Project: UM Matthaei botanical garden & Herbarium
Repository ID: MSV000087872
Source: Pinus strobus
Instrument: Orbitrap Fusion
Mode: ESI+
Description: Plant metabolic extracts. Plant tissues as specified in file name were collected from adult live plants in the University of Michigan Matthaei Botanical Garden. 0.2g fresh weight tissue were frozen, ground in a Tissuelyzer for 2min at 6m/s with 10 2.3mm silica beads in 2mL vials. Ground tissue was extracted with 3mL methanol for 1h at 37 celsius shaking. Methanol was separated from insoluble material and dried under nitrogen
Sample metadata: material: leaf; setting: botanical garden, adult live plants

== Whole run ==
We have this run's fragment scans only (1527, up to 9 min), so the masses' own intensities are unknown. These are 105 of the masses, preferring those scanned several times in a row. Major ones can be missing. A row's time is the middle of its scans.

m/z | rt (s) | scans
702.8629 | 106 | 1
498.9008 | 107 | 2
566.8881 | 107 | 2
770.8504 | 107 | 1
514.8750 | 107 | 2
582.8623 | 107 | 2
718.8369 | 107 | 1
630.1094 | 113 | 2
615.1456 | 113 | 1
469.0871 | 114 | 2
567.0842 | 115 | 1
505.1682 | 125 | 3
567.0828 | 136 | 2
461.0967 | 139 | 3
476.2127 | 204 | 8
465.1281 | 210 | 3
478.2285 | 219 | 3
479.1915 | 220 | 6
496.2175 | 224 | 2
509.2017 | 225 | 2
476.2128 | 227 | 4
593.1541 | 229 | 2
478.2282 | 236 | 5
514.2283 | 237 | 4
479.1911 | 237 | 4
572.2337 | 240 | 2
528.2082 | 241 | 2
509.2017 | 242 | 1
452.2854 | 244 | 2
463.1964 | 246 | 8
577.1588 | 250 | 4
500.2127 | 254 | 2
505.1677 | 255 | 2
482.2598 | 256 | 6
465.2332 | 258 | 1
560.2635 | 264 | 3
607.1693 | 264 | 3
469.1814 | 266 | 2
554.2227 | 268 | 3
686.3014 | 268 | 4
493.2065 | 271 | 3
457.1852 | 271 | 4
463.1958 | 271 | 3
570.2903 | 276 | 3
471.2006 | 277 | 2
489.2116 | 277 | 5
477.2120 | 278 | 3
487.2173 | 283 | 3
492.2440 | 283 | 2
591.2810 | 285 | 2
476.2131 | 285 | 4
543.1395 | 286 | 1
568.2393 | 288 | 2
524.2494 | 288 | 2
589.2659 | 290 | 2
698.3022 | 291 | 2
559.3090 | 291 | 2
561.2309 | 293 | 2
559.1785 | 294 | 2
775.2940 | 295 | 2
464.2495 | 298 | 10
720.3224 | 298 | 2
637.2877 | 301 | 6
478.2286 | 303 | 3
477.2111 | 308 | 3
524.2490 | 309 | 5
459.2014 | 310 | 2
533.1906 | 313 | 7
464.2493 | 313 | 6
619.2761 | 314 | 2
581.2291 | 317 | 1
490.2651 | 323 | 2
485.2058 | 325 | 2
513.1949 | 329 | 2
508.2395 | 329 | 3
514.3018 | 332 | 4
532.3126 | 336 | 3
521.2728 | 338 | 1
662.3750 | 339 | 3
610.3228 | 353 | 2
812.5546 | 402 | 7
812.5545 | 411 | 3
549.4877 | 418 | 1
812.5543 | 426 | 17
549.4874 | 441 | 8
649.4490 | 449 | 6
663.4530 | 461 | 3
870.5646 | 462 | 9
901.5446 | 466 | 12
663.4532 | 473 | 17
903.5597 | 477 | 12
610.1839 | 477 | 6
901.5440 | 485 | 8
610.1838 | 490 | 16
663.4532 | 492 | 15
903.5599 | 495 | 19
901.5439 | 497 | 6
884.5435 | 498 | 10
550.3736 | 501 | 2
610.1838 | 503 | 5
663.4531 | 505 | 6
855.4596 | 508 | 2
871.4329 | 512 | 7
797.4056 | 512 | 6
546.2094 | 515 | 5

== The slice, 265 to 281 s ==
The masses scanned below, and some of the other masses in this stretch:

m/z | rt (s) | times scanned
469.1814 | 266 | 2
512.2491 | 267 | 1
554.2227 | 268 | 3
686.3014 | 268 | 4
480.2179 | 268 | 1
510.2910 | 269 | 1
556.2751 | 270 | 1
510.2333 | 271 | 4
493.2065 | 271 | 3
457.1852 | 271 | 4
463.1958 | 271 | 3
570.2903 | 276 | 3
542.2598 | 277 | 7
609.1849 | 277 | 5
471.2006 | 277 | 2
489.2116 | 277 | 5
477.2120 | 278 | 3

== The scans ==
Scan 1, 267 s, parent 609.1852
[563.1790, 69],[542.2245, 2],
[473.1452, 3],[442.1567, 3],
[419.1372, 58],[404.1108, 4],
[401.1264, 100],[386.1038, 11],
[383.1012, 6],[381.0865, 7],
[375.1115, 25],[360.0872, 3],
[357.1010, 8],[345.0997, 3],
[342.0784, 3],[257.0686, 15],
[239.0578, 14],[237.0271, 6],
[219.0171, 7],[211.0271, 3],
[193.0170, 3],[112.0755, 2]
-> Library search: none. Formula candidates: C34H29N2O9+ 0.16. Losses from the precursor: CH2O2 to 563.1790.

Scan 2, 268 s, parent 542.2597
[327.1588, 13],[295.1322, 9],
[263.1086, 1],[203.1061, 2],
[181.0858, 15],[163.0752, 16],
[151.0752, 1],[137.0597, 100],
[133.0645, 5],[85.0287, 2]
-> Tentatively Secoisolariciresinol monoglucoside, COc1cc(CC(CO)C(COC2OC(CO)C(O)C(O)C2O)Cc2ccc(O)c(OC)c2)ccc1O or a related isomer (C26H36O11, [M+NH4]+). Likely class: Lignan glycosides.
Peaks:
  m/z 133.0645 C9H9O+
  m/z 137.0597 C8H9O2+
  m/z 163.0752 C10H11O2+
  m/z 181.0858 C10H13O3+
  m/z 295.1322 C19H19O3+

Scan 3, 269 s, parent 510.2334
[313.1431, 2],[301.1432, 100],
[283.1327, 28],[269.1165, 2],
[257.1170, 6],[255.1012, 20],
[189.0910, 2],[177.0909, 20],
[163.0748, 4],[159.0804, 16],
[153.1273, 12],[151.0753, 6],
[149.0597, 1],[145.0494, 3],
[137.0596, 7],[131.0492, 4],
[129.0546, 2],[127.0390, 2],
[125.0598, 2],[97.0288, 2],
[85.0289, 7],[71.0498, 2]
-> Tentatively COc1cc(C2Oc3c(OC)cc(CCCO)cc3C2COC2OC(CO)C(O)C2O)ccc1O or a related isomer (C25H32O10, [M+NH4]+). Likely class: 2-arylbenzofuran flavonoids.
Peaks:
  m/z 85.0289 C4H5O2+
  m/z 131.0492 C9H7O+
  m/z 137.0596 C8H9O2+
  m/z 151.0753 C9H11O2+
  m/z 153.1273 C10H17O+
  m/z 159.0804 C11H11O+
  m/z 177.0909 C11H13O2+
  m/z 255.1012 C16H15O3+
  m/z 257.1170 C16H17O3+
  m/z 283.1327 C18H19O3+
  m/z 301.1432 C18H21O4+

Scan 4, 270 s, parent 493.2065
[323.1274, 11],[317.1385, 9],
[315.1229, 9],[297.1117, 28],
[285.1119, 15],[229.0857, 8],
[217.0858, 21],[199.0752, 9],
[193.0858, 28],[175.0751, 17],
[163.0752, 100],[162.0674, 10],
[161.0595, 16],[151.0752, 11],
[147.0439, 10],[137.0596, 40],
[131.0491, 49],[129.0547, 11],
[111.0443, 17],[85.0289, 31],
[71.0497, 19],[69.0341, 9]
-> C25H33O10+; most likely C25H32O10 as [M+H]+. No structure assigned.
Peaks:
  m/z 69.0341 C4H5O+
  m/z 71.0497 C4H7O+
  m/z 85.0289 C4H5O2+
  m/z 111.0443 C6H7O2+
  m/z 129.0547 C6H9O3+
  m/z 131.0491 C9H7O+
  m/z 137.0596 C8H9O2+
  m/z 147.0439 C9H7O2+
  m/z 151.0752 C9H11O2+
  m/z 161.0595 C10H9O2+
  m/z 162.0674 C10H10O2+•
  m/z 163.0752 C10H11O2+
  m/z 175.0751 C11H11O2+
  m/z 193.0858 C11H13O3+
  m/z 199.0752 C13H11O2+
  m/z 217.0858 C13H13O3+
  m/z 229.0857 C14H13O3+
  m/z 285.1119 C17H17O4+
  m/z 297.1117 C18H17O4+ (C7H16O6 lost)
  m/z 315.1229 C18H19O5+ (C7H14O5 lost)
  m/z 317.1385 C18H21O5+ (C7H12O5 lost)

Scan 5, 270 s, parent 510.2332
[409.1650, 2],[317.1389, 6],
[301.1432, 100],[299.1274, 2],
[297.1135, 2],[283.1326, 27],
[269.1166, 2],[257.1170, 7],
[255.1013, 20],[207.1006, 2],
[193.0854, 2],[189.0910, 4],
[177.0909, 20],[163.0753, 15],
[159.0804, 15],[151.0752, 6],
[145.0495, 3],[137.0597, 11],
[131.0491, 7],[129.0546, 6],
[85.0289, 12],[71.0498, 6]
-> Tentatively COc1cc(C2Oc3c(OC)cc(CCCO)cc3C2COC2OC(CO)C(O)C2O)ccc1O or a related isomer (C25H32O10, [M+NH4]+). Likely class: 2-arylbenzofuran flavonoids.
Peaks:
  m/z 71.0498 C4H7O+
  m/z 85.0289 C4H5O2+
  m/z 129.0546 C6H9O3+
  m/z 131.0491 C9H7O+
  m/z 137.0597 C8H9O2+
  m/z 151.0752 C9H11O2+
  m/z 159.0804 C11H11O+
  m/z 163.0753 C10H11O2+
  m/z 177.0909 C11H13O2+
  m/z 189.0910 C12H13O2+
  m/z 255.1013 C16H15O3+
  m/z 257.1170 C16H17O3+
  m/z 283.1326 C18H19O3+
  m/z 301.1432 C18H21O4+
  m/z 317.1389 C18H21O5+ (C7H15NO5 lost)

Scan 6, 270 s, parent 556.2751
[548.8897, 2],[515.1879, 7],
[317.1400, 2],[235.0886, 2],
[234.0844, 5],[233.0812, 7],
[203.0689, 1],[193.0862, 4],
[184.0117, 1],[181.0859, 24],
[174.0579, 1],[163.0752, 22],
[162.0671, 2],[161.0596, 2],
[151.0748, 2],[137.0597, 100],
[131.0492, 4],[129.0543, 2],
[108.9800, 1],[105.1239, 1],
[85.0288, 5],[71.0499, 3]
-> Best ion formula, uncertain: C27H42NO11+.
Possible structures for C27H38O11 [M+NH4]+ (probability):
  COc1cc(CCC(O)CC(CCc2ccc(O)c(OC)c2)OC2OC(CO)C(O)C(O)C2O)ccc1O 0.20
  COc1cc(CCCC(O)C(CCc2ccc(O)c(OC)c2)OC2OC(CO)C(O)C(O)C2O)ccc1O 0.09
  COc1cc(CCC(COC2OC(CO)C(O)C(O)C2O)C(CO)Cc2ccc(O)c(OC)c2)ccc1O 0.08
  none of these 0.63
Peaks:
  m/z 85.0288 C4H5O2+
  m/z 137.0597 C8H9O2+
  m/z 163.0752 C10H11O2+
  m/z 181.0859 C10H13O3+
  m/z 233.0812 C13H13O4+

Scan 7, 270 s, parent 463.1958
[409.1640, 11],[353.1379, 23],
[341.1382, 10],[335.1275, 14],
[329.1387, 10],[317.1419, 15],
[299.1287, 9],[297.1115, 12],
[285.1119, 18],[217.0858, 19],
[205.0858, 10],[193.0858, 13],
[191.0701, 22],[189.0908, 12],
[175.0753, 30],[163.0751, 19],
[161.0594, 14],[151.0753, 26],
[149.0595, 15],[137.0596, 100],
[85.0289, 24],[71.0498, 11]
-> Best ion formula, uncertain: C24H31O9+.
Peaks:
  m/z 71.0498 C4H7O+
  m/z 85.0289 C4H5O2+
  m/z 137.0596 C8H9O2+
  m/z 149.0595 C9H9O2+
  m/z 151.0753 C9H11O2+
  m/z 161.0594 C10H9O2+
  m/z 163.0751 C10H11O2+
  m/z 175.0753 C11H11O2+
  m/z 189.0908 C12H13O2+
  m/z 191.0701 C11H11O3+
  m/z 193.0858 C11H13O3+
  m/z 205.0858 C12H13O3+
  m/z 217.0858 C13H13O3+
  m/z 285.1119 C17H17O4+ (C7H14O5 lost)
  m/z 297.1115 C18H17O4+ (C6H14O5 lost)
  m/z 299.1287 C18H19O4+ (C6H12O5 lost)
  m/z 329.1387 C19H21O5+ (C5H10O4 lost)
  m/z 335.1275 C21H19O4+
  m/z 341.1382 C20H21O5+ (C4H10O4 lost)
  m/z 353.1379 C21H21O5+
  m/z 409.1640 C24H25O6+ (3 H2O lost)

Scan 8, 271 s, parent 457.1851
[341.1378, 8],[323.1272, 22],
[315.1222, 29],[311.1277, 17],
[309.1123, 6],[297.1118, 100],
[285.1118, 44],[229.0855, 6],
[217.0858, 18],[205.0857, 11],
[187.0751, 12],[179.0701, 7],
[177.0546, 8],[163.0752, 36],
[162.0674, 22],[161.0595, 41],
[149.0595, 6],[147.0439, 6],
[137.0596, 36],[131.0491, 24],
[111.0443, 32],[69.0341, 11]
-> Appears at about the same time as scan 4, and together they fit one molecule, C25H32O10, as [M+H]+ there and [M+H-2H2O]+ here. That would make the ion C25H29O8+.
Peaks:
  m/z 69.0341 C4H5O+
  m/z 111.0443 C6H7O2+
  m/z 131.0491 C9H7O+
  m/z 137.0596 C8H9O2+
  m/z 147.0439 C9H7O2+
  m/z 149.0595 C9H9O2+
  m/z 161.0595 C10H9O2+
  m/z 162.0674 C10H10O2+•
  m/z 163.0752 C10H11O2+
  m/z 177.0546 C10H9O3+
  m/z 179.0701 C10H11O3+
  m/z 187.0751 C12H11O2+
  m/z 205.0857 C12H13O3+
  m/z 217.0858 C13H13O3+
  m/z 229.0855 C14H13O3+
  m/z 285.1118 C17H17O4+ (C8H12O4 lost)
  m/z 297.1118 C18H17O4+ (C7H12O4 lost)
  m/z 309.1123 C19H17O4+ (C6H12O4 lost)
  m/z 311.1277 C19H19O4+ (C6H10O4 lost)
  m/z 315.1222 C18H19O5+ (C7H10O3 lost)
  m/z 323.1272 C20H19O4+ (C5H10O4 lost)
  m/z 341.1378 C20H21O5+ (C5H8O3 lost)

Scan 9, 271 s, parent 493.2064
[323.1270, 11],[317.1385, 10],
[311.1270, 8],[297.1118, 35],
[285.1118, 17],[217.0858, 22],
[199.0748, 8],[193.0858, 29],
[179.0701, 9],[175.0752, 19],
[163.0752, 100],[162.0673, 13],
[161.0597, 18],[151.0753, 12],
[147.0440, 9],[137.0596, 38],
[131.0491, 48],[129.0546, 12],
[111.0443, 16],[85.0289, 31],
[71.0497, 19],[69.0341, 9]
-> C25H33O10+; most likely C25H32O10 as [M+H]+. No structure assigned.
Peaks:
  m/z 69.0341 C4H5O+
  m/z 71.0497 C4H7O+
  m/z 85.0289 C4H5O2+
  m/z 111.0443 C6H7O2+
  m/z 129.0546 C6H9O3+
  m/z 131.0491 C9H7O+
  m/z 137.0596 C8H9O2+
  m/z 147.0440 C9H7O2+
  m/z 151.0753 C9H11O2+
  m/z 161.0597 C10H9O2+
  m/z 162.0673 C10H10O2+•
  m/z 163.0752 C10H11O2+
  m/z 175.0752 C11H11O2+
  m/z 179.0701 C10H11O3+
  m/z 193.0858 C11H13O3+
  m/z 199.0748 C13H11O2+
  m/z 217.0858 C13H13O3+
  m/z 285.1118 C17H17O4+
  m/z 297.1118 C18H17O4+ (C7H16O6 lost)
  m/z 311.1270 C19H19O4+ (C6H14O6 lost)
  m/z 317.1385 C18H21O5+ (C7H12O5 lost)

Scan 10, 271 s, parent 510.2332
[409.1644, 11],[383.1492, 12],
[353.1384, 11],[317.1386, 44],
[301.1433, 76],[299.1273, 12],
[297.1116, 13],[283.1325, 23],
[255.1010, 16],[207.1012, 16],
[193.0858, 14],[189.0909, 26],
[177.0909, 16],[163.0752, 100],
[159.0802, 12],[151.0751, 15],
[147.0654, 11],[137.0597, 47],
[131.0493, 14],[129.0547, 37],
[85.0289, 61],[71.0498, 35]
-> Tentatively Massonianoside B, COc1cc(C2Oc3c(O)cc(CCCO)cc3C2CO)ccc1OC1OC(C)C(O)C(O)C1O or a related isomer (C25H32O10, [M+NH4]+).
Peaks:
  m/z 71.0498 C4H7O+
  m/z 85.0289 C4H5O2+
  m/z 129.0547 C6H9O3+
  m/z 131.0493 C9H7O+
  m/z 137.0597 C8H9O2+
  m/z 147.0654 C6H11O4+
  m/z 151.0751 C9H11O2+
  m/z 159.0802 C11H11O+
  m/z 163.0752 C10H11O2+
  m/z 177.0909 C11H13O2+
  m/z 189.0909 C12H13O2+
  m/z 193.0858 C11H13O3+
  m/z 207.1012 C12H15O3+
  m/z 255.1010 C16H15O3+
  m/z 283.1325 C18H19O3+
  m/z 299.1273 C18H19O4+
  m/z 301.1433 C18H21O4+
  m/z 317.1386 C18H21O5+ (C7H15NO5 lost)
  m/z 383.1492 C22H23O6+
  m/z 409.1644 C24H25O6+

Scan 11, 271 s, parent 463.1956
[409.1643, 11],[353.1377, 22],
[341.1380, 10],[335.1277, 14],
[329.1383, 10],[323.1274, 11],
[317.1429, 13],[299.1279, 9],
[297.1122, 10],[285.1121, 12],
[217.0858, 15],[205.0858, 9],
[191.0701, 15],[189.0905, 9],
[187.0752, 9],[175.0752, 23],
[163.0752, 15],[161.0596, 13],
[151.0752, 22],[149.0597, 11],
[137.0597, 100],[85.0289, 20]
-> Best ion formula, uncertain: C24H31O9+.
Peaks:
  m/z 85.0289 C4H5O2+
  m/z 137.0597 C8H9O2+
  m/z 149.0597 C9H9O2+
  m/z 151.0752 C9H11O2+
  m/z 161.0596 C10H9O2+
  m/z 163.0752 C10H11O2+
  m/z 175.0752 C11H11O2+
  m/z 187.0752 C12H11O2+
  m/z 189.0905 C12H13O2+
  m/z 191.0701 C11H11O3+
  m/z 205.0858 C12H13O3+
  m/z 217.0858 C13H13O3+
  m/z 285.1121 C17H17O4+ (C7H14O5 lost)
  m/z 297.1122 C18H17O4+ (C6H14O5 lost)
  m/z 299.1279 C18H19O4+ (C6H12O5 lost)
  m/z 329.1383 C19H21O5+ (C5H10O4 lost)
  m/z 335.1277 C21H19O4+
  m/z 341.1380 C20H21O5+ (C4H10O4 lost)
  m/z 353.1377 C21H21O5+
  m/z 409.1643 C24H25O6+ (3 H2O lost)

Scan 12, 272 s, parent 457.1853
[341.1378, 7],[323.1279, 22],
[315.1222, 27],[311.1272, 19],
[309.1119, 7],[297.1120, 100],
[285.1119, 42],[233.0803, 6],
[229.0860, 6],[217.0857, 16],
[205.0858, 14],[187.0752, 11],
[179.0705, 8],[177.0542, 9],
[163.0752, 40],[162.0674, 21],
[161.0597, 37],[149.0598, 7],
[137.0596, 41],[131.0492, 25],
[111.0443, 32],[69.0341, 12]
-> Comes out with scan 4, and together they fit one molecule, C25H32O10, as [M+H]+ there and [M+H-2H2O]+ here. So this ion is probably C25H29O8+.
Peaks:
  m/z 69.0341 C4H5O+
  m/z 111.0443 C6H7O2+
  m/z 131.0492 C9H7O+
  m/z 137.0596 C8H9O2+
  m/z 149.0598 C9H9O2+
  m/z 161.0597 C10H9O2+
  m/z 162.0674 C10H10O2+•
  m/z 163.0752 C10H11O2+
  m/z 177.0542 C10H9O3+
  m/z 179.0705 C10H11O3+
  m/z 187.0752 C12H11O2+
  m/z 205.0858 C12H13O3+
  m/z 217.0857 C13H13O3+
  m/z 229.0860 C14H13O3+
  m/z 233.0803 C13H13O4+
  m/z 285.1119 C17H17O4+ (C8H12O4 lost)
  m/z 297.1120 C18H17O4+ (C7H12O4 lost)
  m/z 309.1119 C19H17O4+ (C6H12O4 lost)
  m/z 311.1272 C19H19O4+ (C6H10O4 lost)
  m/z 315.1222 C18H19O5+ (C7H10O3 lost)
  m/z 323.1279 C20H19O4+ (C5H10O4 lost)
  m/z 341.1378 C20H21O5+ (C5H8O3 lost)

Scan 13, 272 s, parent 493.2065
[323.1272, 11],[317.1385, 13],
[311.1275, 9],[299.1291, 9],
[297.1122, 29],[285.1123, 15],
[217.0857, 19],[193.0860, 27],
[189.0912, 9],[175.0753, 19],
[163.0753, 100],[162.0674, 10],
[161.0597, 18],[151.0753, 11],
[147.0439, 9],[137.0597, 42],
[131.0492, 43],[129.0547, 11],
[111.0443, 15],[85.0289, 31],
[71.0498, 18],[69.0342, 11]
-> C25H33O10+; most likely C25H32O10 as [M+H]+. No structure assigned.
Peaks:
  m/z 69.0342 C4H5O+
  m/z 71.0498 C4H7O+
  m/z 85.0289 C4H5O2+
  m/z 111.0443 C6H7O2+
  m/z 129.0547 C6H9O3+
  m/z 131.0492 C9H7O+
  m/z 137.0597 C8H9O2+
  m/z 147.0439 C9H7O2+
  m/z 151.0753 C9H11O2+
  m/z 161.0597 C10H9O2+
  m/z 163.0753 C10H11O2+
  m/z 175.0753 C11H11O2+
  m/z 189.0912 C12H13O2+
  m/z 193.0860 C11H13O3+
  m/z 217.0857 C13H13O3+
  m/z 285.1123 C17H17O4+
  m/z 297.1122 C18H17O4+ (C7H16O6 lost)
  m/z 299.1291 C18H19O4+ (C7H14O6 lost)
  m/z 311.1275 C19H19O4+ (C6H14O6 lost)
  m/z 317.1385 C18H21O5+ (C7H12O5 lost)

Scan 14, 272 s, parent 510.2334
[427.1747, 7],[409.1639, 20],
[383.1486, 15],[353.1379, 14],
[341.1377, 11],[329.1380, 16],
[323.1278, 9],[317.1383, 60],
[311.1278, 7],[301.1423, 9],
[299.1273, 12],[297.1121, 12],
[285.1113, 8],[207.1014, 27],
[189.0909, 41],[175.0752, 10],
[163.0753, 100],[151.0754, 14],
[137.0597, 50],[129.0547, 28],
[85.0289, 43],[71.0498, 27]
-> Tentatively Massonianoside B, COc1cc(C2Oc3c(O)cc(CCCO)cc3C2CO)ccc1OC1OC(C)C(O)C(O)C1O or a related isomer (C25H32O10, [M+NH4]+).
Peaks:
  m/z 71.0498 C4H7O+
  m/z 85.0289 C4H5O2+
  m/z 129.0547 C6H9O3+
  m/z 137.0597 C8H9O2+
  m/z 151.0754 C9H11O2+
  m/z 163.0753 C10H11O2+
  m/z 175.0752 C11H11O2+
  m/z 189.0909 C12H13O2+
  m/z 207.1014 C12H15O3+
  m/z 285.1113 C17H17O4+
  m/z 299.1273 C18H19O4+
  m/z 301.1423 C18H21O4+
  m/z 317.1383 C18H21O5+ (C7H15NO5 lost)
  m/z 329.1380 C19H21O5+ (C6H15NO5 lost)
  m/z 383.1486 C22H23O6+
  m/z 409.1639 C24H25O6+
  m/z 427.1747 C24H27O7+

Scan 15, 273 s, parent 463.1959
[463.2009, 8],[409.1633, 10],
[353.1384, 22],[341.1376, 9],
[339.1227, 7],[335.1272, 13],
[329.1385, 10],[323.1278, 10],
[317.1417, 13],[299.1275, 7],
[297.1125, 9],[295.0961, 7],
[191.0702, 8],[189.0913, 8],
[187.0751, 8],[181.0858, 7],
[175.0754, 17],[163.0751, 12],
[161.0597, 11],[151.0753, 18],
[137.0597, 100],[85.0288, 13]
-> Best ion formula, uncertain: C24H31O9+.
Peaks:
  m/z 85.0288 C4H5O2+
  m/z 137.0597 C8H9O2+
  m/z 151.0753 C9H11O2+
  m/z 161.0597 C10H9O2+
  m/z 163.0751 C10H11O2+
  m/z 175.0754 C11H11O2+
  m/z 181.0858 C10H13O3+
  m/z 187.0751 C12H11O2+
  m/z 189.0913 C12H13O2+
  m/z 191.0702 C11H11O3+
  m/z 297.1125 C18H17O4+ (C6H14O5 lost)
  m/z 299.1275 C18H19O4+ (C6H12O5 lost)
  m/z 329.1385 C19H21O5+ (C5H10O4 lost)
  m/z 335.1272 C21H19O4+
  m/z 341.1376 C20H21O5+ (C4H10O4 lost)
  m/z 353.1384 C21H21O5+
  m/z 409.1633 C24H25O6+ (3 H2O lost)
  m/z 463.2009 C24H31O9+ (precursor)

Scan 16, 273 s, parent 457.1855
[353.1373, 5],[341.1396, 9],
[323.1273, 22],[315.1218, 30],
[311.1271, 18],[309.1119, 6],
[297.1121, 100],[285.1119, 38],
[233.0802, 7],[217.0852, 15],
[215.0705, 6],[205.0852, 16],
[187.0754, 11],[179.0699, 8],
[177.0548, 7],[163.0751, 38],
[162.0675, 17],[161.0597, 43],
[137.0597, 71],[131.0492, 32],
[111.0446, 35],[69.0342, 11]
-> Comes out with scan 4, and together they fit one molecule, C25H32O10, as [M+H]+ there and [M+H-2H2O]+ here. That would make the ion C25H29O8+.
Peaks:
  m/z 69.0342 C4H5O+
  m/z 111.0446 C6H7O2+
  m/z 131.0492 C9H7O+
  m/z 137.0597 C8H9O2+
  m/z 161.0597 C10H9O2+
  m/z 162.0675 C10H10O2+•
  m/z 163.0751 C10H11O2+
  m/z 177.0548 C10H9O3+
  m/z 179.0699 C10H11O3+
  m/z 187.0754 C12H11O2+
  m/z 205.0852 C12H13O3+
  m/z 215.0705 C13H11O3+
  m/z 217.0852 C13H13O3+
  m/z 233.0802 C13H13O4+
  m/z 285.1119 C17H17O4+ (C8H12O4 lost)
  m/z 297.1121 C18H17O4+ (C7H12O4 lost)
  m/z 309.1119 C19H17O4+ (C6H12O4 lost)
  m/z 311.1271 C19H19O4+ (C6H10O4 lost)
  m/z 315.1218 C18H19O5+ (C7H10O3 lost)
  m/z 323.1273 C20H19O4+ (C5H10O4 lost)
  m/z 341.1396 C20H21O5+ (C5H8O3 lost)
  m/z 353.1373 C21H21O5+ (C4H8O3 lost)

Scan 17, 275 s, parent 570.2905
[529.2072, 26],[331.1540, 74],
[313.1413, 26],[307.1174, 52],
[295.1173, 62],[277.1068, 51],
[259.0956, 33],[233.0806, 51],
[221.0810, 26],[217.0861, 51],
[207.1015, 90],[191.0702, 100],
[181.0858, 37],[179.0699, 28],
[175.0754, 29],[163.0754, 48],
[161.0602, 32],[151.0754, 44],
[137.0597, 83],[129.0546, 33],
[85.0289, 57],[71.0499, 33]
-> C28H44NO11+; most likely C28H40O11 as [M+NH4]+. No structure assigned.
Peaks:
  m/z 71.0499 C4H7O+
  m/z 85.0289 C4H5O2+
  m/z 129.0546 C6H9O3+
  m/z 137.0597 C8H9O2+
  m/z 151.0754 C9H11O2+
  m/z 161.0602 C10H9O2+
  m/z 163.0754 C10H11O2+
  m/z 175.0754 C11H11O2+
  m/z 179.0699 C10H11O3+
  m/z 181.0858 C10H13O3+
  m/z 191.0702 C11H11O3+
  m/z 207.1015 C12H15O3+
  m/z 217.0861 C13H13O3+
  m/z 221.0810 C12H13O4+
  m/z 233.0806 C13H13O4+
  m/z 259.0956 C15H15O4+
  m/z 277.1068 C15H17O5+
  m/z 295.1173 C15H19O6+
  m/z 307.1174 C16H19O6+
  m/z 331.1540 C19H23O5+

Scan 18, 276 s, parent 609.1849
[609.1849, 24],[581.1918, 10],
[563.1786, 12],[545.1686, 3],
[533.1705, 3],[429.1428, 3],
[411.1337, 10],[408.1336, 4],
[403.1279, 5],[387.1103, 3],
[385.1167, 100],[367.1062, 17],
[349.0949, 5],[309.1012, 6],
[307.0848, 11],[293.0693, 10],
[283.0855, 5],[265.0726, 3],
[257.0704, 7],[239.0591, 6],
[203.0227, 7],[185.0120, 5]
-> Best ion formula, uncertain: C28H33O15+. A better scan would help confirm this.

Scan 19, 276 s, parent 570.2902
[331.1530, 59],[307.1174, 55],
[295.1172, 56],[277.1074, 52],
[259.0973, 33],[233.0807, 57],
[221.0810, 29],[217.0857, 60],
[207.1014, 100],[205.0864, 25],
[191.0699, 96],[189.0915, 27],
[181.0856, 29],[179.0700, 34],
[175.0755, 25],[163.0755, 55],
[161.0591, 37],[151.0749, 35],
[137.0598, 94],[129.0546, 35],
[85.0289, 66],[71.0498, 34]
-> C28H44NO11+; most likely C28H40O11 as [M+NH4]+. No structure assigned.
Peaks:
  m/z 71.0498 C4H7O+
  m/z 85.0289 C4H5O2+
  m/z 129.0546 C6H9O3+
  m/z 137.0598 C8H9O2+
  m/z 151.0749 C9H11O2+
  m/z 161.0591 C10H9O2+
  m/z 163.0755 C10H11O2+
  m/z 175.0755 C11H11O2+
  m/z 179.0700 C10H11O3+
  m/z 181.0856 C10H13O3+
  m/z 189.0915 C12H13O2+
  m/z 191.0699 C11H11O3+
  m/z 205.0864 C12H13O3+
  m/z 207.1014 C12H15O3+
  m/z 217.0857 C13H13O3+
  m/z 221.0810 C12H13O4+
  m/z 233.0807 C13H13O4+
  m/z 259.0973 C15H15O4+
  m/z 277.1074 C15H17O5+
  m/z 295.1172 C15H19O6+
  m/z 307.1174 C16H19O6+
  m/z 331.1530 C19H23O5+

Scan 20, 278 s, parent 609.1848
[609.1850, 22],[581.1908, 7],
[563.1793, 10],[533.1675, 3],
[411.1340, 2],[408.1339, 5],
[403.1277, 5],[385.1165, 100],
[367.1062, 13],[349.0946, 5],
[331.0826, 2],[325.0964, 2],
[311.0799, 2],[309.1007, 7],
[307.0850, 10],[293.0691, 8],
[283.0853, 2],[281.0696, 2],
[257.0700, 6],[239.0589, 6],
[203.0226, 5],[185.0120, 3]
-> Best ion formula, uncertain: C28H33O15+. A better scan would help confirm this.

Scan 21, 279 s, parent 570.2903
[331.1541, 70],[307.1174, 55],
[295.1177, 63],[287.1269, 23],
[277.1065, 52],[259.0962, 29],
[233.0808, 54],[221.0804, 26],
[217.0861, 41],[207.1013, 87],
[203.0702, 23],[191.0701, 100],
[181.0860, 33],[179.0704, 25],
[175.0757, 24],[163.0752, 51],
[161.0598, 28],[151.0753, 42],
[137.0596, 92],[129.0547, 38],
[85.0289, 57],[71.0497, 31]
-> C28H44NO11+; most likely C28H40O11 as [M+NH4]+. No structure assigned.
Peaks:
  m/z 71.0497 C4H7O+
  m/z 85.0289 C4H5O2+
  m/z 129.0547 C6H9O3+
  m/z 137.0596 C8H9O2+
  m/z 151.0753 C9H11O2+
  m/z 161.0598 C10H9O2+
  m/z 163.0752 C10H11O2+
  m/z 175.0757 C11H11O2+
  m/z 179.0704 C10H11O3+
  m/z 181.0860 C10H13O3+
  m/z 191.0701 C11H11O3+
  m/z 203.0702 C12H11O3+
  m/z 207.1013 C12H15O3+
  m/z 217.0861 C13H13O3+
  m/z 221.0804 C12H13O4+
  m/z 233.0808 C13H13O4+
  m/z 259.0962 C15H15O4+
  m/z 277.1065 C15H17O5+
  m/z 287.1269 C17H19O4+
  m/z 295.1177 C15H19O6+
  m/z 307.1174 C16H19O6+
  m/z 331.1541 C19H23O5+

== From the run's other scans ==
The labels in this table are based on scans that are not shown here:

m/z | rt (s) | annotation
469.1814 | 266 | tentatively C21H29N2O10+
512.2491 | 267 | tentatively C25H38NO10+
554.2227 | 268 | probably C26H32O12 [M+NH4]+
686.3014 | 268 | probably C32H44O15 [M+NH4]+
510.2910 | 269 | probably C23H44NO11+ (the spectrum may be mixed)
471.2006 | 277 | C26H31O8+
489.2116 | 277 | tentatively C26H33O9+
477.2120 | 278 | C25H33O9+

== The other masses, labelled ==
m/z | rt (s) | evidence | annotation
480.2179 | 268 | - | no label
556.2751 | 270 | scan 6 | tentatively C27H42NO11+
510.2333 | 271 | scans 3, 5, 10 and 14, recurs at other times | tentatively COc1cc(C2Oc3c(OC)cc(CCCO)cc3C2COC2OC(CO)C(O)C2O)ccc1O or an isomer, C25H32O10 [M+NH4]+ (perhaps background, or a peak's tail)
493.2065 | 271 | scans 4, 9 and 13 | probably C25H32O10 [M+H]+
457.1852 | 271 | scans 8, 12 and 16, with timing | probably [M+H-2H2O]+ of the molecule that gives 493.2065 (C25H32O10)
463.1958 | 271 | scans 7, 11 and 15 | tentatively C24H31O9+
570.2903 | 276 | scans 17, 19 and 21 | probably C28H40O11 [M+NH4]+
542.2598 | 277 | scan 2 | tentatively Secoisolariciresinol monoglucoside or an isomer, C26H36O11 [M+NH4]+
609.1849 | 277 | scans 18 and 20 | tentatively C28H33O15+

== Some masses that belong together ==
- At 271 s, 2 masses probably come from one molecule, C25H32O10: 493.2065 [M+H]+ and 457.1852 [M+H-2H2O]+.